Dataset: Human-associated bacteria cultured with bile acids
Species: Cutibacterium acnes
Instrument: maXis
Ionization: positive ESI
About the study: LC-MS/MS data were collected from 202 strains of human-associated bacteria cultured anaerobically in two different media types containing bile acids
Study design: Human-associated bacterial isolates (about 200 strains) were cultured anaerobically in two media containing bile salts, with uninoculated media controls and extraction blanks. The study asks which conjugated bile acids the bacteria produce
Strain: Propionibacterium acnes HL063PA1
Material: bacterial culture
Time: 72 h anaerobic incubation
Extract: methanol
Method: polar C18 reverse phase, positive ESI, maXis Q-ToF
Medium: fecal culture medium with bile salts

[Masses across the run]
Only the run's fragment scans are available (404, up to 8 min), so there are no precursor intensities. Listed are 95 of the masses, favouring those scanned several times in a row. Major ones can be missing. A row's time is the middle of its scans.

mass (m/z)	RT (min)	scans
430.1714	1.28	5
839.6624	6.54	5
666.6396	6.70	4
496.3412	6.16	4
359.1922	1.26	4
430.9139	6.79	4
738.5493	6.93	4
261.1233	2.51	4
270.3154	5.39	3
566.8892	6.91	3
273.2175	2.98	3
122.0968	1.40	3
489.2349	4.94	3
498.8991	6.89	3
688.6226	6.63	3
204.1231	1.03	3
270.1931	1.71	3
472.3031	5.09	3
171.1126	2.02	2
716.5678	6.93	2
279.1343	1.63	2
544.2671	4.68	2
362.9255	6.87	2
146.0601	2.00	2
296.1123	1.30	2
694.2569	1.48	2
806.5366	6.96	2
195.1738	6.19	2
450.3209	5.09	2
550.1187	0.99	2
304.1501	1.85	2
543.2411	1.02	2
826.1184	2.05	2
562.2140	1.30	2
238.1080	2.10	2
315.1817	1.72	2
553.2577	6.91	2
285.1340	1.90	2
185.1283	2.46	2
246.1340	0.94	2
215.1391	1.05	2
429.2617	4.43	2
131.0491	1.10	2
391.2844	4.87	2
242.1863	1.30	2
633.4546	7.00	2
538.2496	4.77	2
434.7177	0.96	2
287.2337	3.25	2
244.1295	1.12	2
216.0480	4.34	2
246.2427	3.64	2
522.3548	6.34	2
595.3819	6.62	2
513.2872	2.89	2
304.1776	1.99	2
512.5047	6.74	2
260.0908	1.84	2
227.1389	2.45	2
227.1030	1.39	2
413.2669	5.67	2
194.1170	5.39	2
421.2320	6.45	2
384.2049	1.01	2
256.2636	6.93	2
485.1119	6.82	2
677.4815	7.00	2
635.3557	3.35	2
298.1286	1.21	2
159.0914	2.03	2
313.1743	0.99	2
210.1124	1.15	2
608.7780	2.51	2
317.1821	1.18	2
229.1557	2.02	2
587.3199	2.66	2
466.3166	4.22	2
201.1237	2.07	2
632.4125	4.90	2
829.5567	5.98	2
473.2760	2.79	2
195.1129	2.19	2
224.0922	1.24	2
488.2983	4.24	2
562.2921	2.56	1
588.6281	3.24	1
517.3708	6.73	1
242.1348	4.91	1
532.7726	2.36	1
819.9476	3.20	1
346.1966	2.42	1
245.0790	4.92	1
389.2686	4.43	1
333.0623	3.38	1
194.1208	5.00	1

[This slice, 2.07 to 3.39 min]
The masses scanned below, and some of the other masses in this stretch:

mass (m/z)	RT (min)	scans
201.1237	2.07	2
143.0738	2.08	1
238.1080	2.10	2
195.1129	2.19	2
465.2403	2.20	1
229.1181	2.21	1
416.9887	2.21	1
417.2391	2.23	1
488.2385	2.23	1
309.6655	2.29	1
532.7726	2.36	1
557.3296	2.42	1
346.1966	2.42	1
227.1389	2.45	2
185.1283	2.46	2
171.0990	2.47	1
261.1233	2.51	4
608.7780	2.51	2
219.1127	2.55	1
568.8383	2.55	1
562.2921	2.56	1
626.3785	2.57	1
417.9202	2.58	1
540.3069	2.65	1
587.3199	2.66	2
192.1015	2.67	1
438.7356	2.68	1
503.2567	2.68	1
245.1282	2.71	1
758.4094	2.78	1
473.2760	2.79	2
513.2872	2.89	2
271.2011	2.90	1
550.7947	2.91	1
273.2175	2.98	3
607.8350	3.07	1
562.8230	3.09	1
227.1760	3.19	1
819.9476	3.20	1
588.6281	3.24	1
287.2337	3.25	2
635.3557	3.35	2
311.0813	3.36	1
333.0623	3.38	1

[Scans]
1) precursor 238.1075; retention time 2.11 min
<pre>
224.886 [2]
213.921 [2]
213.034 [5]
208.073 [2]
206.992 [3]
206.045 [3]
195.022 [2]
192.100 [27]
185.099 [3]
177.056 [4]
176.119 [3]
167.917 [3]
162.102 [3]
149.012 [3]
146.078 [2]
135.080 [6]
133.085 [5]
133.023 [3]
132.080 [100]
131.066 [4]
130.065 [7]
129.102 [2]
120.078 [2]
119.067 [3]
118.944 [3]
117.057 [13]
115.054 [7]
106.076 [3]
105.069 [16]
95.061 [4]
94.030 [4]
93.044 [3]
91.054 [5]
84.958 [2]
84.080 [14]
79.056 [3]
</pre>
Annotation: [M+H]+ of C12H15NO4; a weak lead is 2-[(2-methoxyacetyl)amino]-3-phenylpropanoic acid, COCC(=O)NC(Cc1ccccc1)C(=O)O or something close to it. Class: Carboxylic acids and derivatives.
Candidates for C12H15NO4 [M+H]+, with the chance of each: 2-[(2-methoxyacetyl)amino]-3-phenylpropanoic acid, COCC(=O)NC(Cc1ccccc1)C(=O)O (34%); N-lactoyl-phenylalanine, CC(O)C(=O)NC(Cc1ccccc1)C(=O)O (5%); none of these (61%)
Peaks: m/z 84.080 C5H10N+ (loss of C7H6O4); m/z 91.054 C7H7+ (loss of C5H9NO4); m/z 105.069 C8H9+ (loss of C4H7NO4); m/z 115.054 C9H7+ (loss of C3H9NO4); m/z 117.057 C8H7N+•; m/z 130.065 C9H8N+ (loss of C3H8O4); m/z 132.080 C9H10N+ (loss of C3H6O4); m/z 135.080 C9H11O+ (loss of C3H5NO3)

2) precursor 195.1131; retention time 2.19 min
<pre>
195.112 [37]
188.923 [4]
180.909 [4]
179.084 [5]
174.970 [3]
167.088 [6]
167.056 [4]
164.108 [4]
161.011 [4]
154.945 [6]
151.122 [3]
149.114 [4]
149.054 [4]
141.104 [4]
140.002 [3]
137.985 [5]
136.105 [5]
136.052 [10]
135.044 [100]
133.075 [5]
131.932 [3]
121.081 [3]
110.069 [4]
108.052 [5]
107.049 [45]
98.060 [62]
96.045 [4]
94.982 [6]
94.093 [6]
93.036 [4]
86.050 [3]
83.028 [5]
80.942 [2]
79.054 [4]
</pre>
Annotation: Composition C10H15N2O2+; not identified further. This scan alone may not settle the call.
Peaks: m/z 98.060 C5H8NO+ (loss of C5H7NO); m/z 107.049 C7H7O+ (loss of C3H8N2O); m/z 133.075 C8H9N2+ (loss of C2H6O2); m/z 135.044 C8H7O2+ (loss of C2H8N2); m/z 195.112 C10H15N2O2+ (precursor)

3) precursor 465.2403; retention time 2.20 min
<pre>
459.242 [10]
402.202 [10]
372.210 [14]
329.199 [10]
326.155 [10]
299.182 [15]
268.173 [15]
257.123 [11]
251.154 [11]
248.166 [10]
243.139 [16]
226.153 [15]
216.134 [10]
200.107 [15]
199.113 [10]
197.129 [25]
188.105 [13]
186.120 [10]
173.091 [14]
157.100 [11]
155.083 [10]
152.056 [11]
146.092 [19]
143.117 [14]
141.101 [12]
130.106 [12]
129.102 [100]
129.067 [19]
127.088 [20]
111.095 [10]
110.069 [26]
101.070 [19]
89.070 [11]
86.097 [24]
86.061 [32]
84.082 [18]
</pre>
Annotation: By mass alone: 146.092 C5H12N3O2+, 129.102 C6H13N2O+, 89.070 C3H9N2O+, 86.061 C4H8NO+.

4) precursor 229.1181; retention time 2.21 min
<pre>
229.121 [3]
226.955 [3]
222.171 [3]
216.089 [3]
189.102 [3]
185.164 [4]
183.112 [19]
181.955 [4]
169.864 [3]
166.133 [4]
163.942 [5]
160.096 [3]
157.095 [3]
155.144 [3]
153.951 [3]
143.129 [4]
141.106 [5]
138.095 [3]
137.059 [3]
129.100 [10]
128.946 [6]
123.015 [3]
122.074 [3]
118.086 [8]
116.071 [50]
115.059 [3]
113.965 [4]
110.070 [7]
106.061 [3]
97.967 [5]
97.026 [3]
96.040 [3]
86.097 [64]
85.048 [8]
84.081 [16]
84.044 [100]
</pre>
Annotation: Composition C10H17N2O4+; not identified further. Class: Carboxylic acids and derivatives. This scan alone may not settle the call.
Candidates for C10H16N2O4 [M+H]+, with the chance of each: 3-(3,6-dioxo-5-propan-2-ylpiperazin-2-yl)propanoic acid, CC(C)C1NC(=O)C(CCC(=O)O)NC1=O (17%); Pyroglutamylvaline, CC(C)C(NC(=O)C1CCC(=O)N1)C(=O)O (12%); none of these (71%)
Peaks: m/z 84.044 C4H6NO+ (loss of C6H11NO3); m/z 84.081 C5H10N+ (loss of C5H7NO4); m/z 86.097 C5H12N+ (loss of C5H5NO4); m/z 116.071 C5H10NO2+ (loss of C5H7NO2); m/z 118.086 C5H12NO2+ (loss of C5H5NO2)

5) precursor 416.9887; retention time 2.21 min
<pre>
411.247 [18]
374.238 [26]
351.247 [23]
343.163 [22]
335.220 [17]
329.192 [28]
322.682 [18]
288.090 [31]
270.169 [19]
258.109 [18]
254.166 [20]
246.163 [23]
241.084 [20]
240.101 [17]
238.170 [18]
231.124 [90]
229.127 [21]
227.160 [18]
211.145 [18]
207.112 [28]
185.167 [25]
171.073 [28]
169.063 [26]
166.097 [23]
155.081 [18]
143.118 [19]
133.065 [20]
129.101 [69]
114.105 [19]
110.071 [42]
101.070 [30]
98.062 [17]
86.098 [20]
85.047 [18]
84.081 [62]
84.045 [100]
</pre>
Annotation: By mass alone: 166.097 C8H12N3O+, 143.118 C7H15N2O+, 110.071 C5H8N3+, 101.070 C4H9N2O+, 84.081 C5H10N+.

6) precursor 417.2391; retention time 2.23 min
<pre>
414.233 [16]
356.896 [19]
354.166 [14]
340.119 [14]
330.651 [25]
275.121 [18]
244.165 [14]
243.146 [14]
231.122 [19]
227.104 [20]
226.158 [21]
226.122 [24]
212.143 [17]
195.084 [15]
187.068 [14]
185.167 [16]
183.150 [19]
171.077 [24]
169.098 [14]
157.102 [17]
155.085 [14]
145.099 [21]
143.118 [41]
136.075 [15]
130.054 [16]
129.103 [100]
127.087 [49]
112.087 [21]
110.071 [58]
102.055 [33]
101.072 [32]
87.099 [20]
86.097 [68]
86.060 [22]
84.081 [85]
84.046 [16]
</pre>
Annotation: By mass alone: 157.102 C12H13+, 155.085 C12H11+, 143.118 C7H15N2O+, 129.103 C6H13N2O+, 127.087 C6H11N2O+, 112.087 C5H10N3+, 110.071 C5H8N3+, 102.055 C4H8NO2+, 86.097 C5H12N+, 86.060 C4H8NO+, 84.081 C5H10N+.

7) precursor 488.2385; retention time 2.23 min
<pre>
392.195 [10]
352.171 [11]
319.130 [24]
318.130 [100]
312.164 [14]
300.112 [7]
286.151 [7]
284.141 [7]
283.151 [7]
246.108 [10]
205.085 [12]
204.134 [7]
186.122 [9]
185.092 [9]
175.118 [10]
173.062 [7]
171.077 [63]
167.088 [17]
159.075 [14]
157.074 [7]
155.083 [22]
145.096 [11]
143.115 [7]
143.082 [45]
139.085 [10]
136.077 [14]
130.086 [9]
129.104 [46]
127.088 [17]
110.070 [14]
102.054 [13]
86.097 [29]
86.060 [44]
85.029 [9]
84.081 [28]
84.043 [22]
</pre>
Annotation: By mass alone: 86.097 C5H12N+, 86.060 C4H8NO+, 85.029 C4H5O2+, 84.081 C5H10N+.

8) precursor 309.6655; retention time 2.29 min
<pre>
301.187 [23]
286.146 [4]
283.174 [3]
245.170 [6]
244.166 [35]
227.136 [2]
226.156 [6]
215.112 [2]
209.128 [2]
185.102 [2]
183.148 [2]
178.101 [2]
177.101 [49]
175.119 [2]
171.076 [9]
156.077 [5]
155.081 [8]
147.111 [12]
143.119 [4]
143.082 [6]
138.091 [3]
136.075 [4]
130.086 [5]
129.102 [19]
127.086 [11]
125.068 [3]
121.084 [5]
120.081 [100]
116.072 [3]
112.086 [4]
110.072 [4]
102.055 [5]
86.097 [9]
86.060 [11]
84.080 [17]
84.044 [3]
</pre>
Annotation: By mass alone: 102.055 C4H8NO2+, 86.097 C5H12N+, 86.060 C4H8NO+.

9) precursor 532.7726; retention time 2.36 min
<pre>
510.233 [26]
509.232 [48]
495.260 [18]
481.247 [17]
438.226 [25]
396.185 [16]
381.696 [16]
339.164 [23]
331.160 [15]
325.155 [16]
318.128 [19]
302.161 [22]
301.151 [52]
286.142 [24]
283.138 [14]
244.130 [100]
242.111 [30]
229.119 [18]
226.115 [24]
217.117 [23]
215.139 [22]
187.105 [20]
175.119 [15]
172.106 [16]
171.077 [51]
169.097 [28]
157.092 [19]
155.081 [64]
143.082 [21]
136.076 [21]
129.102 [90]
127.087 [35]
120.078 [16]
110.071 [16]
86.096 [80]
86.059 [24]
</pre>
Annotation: By mass alone: 169.097 C8H13N2O2+, 155.081 C7H11N2O2+, 143.082 C6H11N2O2+, 136.076 C8H10NO+, 129.102 C6H13N2O+, 127.087 C6H11N2O+, 110.071 C5H8N3+, 86.096 C5H12N+.

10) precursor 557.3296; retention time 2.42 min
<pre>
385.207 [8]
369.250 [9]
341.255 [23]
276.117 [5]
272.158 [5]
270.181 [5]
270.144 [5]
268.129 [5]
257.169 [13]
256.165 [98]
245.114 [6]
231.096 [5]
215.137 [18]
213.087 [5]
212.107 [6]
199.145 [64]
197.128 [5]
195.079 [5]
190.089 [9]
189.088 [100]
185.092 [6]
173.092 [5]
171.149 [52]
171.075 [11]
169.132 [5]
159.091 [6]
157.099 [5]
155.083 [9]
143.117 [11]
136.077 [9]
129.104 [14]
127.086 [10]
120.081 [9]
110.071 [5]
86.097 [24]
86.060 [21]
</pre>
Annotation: Likely formula C25H44N6O8 ([M+H]+, ion C25H45N6O8+).
Peaks: m/z 86.060 C4H8NO+; m/z 86.097 C5H12N+; m/z 110.071 C5H8N3+; m/z 120.081 C8H10N+; m/z 127.086 C6H11N2O+; m/z 143.117 C7H15N2O+; m/z 159.091 C10H11N2+; m/z 171.075 C5H9N5O2+•; m/z 171.149 C9H19N2O+; m/z 173.092 C7H13N2O3+; m/z 185.092 C8H13N2O3+; m/z 197.128 C10H17N2O2+; m/z 199.145 C10H19N2O2+; m/z 212.107 C14H14NO+; m/z 256.165 C12H22N3O3+; m/z 268.129 C12H18N3O4+; m/z 270.144 C12H20N3O4+; m/z 270.181 C13H24N3O3+; m/z 341.255 C17H33N4O3+; m/z 385.207 C17H29N4O6+ (loss of C8H16N2O2)

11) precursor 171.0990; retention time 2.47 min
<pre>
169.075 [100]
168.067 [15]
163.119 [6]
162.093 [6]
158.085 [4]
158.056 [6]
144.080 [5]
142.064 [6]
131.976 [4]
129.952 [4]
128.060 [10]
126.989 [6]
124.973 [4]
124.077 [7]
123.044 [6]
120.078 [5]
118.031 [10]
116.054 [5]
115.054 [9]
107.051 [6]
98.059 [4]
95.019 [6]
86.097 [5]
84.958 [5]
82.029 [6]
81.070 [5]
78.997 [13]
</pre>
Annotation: No confident match or formula.

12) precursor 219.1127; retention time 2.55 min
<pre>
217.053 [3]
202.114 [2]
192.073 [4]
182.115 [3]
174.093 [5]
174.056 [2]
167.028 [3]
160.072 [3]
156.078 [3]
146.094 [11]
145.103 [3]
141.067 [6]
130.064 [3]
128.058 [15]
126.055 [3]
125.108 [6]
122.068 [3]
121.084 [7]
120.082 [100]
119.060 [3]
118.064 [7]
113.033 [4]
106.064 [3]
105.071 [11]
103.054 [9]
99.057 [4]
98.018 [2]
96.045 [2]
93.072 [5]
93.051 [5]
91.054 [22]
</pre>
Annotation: Likely formula C12H14N2O2 ([M+H]+, ion C12H15N2O2+). Class: Carboxylic acids and derivatives. This scan alone may not settle the call.
Candidates for C12H14N2O2 [M+H]+, with the chance of each: Cyclo(L-Phe-Ala), CC1NC(=O)C(Cc2ccccc2)NC1=O (47%); none of these (53%)
Peaks: m/z 91.054 C7H7+ (loss of C5H8N2O2); m/z 103.054 C8H7+ (loss of C4H8N2O2); m/z 105.071 C8H9+ (loss of C4H6N2O2); m/z 120.082 C8H10N+ (loss of C4H5NO2)

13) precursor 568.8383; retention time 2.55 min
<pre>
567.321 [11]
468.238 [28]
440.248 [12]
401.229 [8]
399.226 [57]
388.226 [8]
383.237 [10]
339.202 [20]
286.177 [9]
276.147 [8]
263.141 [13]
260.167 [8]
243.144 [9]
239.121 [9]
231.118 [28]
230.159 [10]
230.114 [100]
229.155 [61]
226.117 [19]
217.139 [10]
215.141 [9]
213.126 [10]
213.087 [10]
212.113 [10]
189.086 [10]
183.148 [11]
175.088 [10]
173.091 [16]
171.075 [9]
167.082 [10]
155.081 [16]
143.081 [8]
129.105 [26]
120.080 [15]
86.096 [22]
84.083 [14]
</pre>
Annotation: By mass alone: 155.081 C7H11N2O2+, 120.080 C8H10N+, 86.096 C5H12N+.

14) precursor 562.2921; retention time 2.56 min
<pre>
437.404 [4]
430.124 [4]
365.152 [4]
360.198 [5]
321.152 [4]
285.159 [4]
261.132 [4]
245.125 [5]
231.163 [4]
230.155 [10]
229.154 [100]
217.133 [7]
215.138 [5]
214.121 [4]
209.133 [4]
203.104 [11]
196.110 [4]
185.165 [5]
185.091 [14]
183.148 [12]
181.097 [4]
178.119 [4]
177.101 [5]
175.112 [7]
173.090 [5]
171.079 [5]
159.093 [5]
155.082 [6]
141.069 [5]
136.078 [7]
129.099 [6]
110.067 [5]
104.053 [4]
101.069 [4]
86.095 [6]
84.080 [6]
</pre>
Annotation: Likely formula C24H43N5O8S ([M+H]+, ion C24H44N5O8S+). This scan alone may not settle the call.
Peaks: m/z 84.080 C5H10N+; m/z 104.053 C4H10NS+; m/z 141.069 C11H9+; m/z 155.082 C7H11N2O2+; m/z 175.112 C12H15O+; m/z 178.119 C6H16N3O3+; m/z 185.091 C8H13N2O3+; m/z 185.165 C10H21N2O+; m/z 209.133 C16H17+; m/z 217.133 C13H17N2O+; m/z 229.154 C11H21N2O3+; m/z 245.125 C9H17N4O4+; m/z 360.198 C21H30NO2S+

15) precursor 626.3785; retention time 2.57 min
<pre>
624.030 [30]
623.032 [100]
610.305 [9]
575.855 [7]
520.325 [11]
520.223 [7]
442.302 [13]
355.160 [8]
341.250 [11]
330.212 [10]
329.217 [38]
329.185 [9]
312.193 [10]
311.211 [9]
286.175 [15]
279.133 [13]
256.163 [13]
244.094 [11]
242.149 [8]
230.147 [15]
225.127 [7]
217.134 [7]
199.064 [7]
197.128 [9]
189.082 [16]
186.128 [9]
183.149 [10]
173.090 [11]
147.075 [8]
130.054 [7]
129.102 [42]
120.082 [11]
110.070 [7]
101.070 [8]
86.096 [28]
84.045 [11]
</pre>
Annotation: By mass alone: 129.102 C6H13N2O+, 101.070 C4H9N2O+.

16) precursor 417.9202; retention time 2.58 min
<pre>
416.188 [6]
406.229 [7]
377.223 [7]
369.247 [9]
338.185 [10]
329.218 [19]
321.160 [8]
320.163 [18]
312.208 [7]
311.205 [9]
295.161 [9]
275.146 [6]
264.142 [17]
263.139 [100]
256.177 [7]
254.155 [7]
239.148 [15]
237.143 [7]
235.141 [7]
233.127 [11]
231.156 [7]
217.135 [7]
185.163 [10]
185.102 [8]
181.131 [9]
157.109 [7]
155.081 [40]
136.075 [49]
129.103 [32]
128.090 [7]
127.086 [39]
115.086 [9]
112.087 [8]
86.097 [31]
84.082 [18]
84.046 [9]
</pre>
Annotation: By mass alone: 129.103 C6H13N2O+, 115.086 C5H11N2O+, 112.087 C5H10N3+, 86.097 C5H12N+.

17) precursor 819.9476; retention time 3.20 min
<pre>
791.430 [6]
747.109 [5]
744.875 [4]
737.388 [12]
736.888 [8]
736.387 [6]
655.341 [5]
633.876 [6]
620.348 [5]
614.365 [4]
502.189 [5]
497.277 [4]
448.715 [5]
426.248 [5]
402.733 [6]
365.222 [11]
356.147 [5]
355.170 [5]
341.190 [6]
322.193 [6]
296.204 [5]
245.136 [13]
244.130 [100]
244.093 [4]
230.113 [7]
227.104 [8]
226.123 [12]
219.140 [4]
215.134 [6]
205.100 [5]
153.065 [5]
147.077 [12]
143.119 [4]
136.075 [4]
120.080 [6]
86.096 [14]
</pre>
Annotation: By mass alone: 147.077 C5H11N2O3+, 120.080 C8H10N+, 86.096 C5H12N+.

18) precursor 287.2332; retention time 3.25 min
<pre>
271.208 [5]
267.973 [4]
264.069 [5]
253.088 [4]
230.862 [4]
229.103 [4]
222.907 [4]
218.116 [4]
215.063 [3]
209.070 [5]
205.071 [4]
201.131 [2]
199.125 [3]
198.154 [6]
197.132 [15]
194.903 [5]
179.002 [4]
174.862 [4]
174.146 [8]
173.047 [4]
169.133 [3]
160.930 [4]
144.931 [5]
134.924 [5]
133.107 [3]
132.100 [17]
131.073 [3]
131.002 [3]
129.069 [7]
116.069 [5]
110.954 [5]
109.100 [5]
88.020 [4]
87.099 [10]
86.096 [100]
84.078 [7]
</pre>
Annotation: Likely formula C15H30N2O3 ([M+H]+, ion C15H31N2O3+). Class: Carboxylic acids and derivatives.
Peaks: m/z 86.096 C5H12N+; m/z 129.069 C10H9+

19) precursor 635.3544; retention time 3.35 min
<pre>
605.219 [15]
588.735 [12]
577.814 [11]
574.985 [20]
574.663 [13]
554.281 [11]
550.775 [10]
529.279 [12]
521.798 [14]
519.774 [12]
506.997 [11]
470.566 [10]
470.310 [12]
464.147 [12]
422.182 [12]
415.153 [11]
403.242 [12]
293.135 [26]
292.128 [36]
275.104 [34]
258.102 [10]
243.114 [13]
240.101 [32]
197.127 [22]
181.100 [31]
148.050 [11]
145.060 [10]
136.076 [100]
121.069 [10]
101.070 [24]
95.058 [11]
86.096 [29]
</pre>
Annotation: By mass alone: 136.076 C8H10NO+, 101.070 C4H9N2O+, 86.096 C5H12N+.

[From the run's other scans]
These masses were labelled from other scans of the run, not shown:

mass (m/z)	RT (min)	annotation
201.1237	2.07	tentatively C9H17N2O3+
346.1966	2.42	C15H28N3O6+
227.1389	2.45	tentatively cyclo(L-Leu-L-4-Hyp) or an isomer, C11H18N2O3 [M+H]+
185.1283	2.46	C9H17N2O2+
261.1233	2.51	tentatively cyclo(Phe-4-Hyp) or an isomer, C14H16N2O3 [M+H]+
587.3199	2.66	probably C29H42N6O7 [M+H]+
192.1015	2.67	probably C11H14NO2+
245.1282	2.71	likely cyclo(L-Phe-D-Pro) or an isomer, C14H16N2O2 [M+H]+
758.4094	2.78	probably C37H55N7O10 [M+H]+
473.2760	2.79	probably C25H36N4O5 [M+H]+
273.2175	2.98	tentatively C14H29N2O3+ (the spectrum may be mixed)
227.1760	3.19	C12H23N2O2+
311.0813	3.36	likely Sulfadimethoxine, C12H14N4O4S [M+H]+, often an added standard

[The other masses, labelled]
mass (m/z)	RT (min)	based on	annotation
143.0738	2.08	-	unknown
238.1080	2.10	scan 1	tentatively 2-[(2-methoxyacetyl)amino]-3-phenylpropanoic acid or an isomer, C12H15NO4 [M+H]+
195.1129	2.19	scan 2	probably C10H15N2O2+
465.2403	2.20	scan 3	unknown
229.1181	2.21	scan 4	probably C10H17N2O4+
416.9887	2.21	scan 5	unknown
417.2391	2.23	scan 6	unknown
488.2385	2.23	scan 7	unknown
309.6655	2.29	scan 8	unknown
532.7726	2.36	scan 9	unknown
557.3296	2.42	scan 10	probably C25H44N6O8 [M+H]+
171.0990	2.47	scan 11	unknown
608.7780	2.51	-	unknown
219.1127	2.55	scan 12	probably C12H14N2O2 [M+H]+
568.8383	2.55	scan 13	unknown
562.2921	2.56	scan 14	probably C24H43N5O8S [M+H]+
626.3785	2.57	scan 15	unknown
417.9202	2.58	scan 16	unknown
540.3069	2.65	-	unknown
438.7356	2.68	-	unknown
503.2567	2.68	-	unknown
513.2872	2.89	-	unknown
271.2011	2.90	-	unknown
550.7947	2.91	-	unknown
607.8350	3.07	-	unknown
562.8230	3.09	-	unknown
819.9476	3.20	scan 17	unknown
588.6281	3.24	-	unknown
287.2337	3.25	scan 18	probably C15H30N2O3 [M+H]+
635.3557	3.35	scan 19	unknown
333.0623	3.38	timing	probably [M+Na]+ of the molecule that gives 311.0813 (likely Sulfadimethoxine), often an added standard

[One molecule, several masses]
- At 3.36 min, 2 masses probably come from one molecule, likely Sulfadimethoxine (C12H14N4O4S), often an added standard: 311.0813 [M+H]+ and 333.0623 [M+Na]+.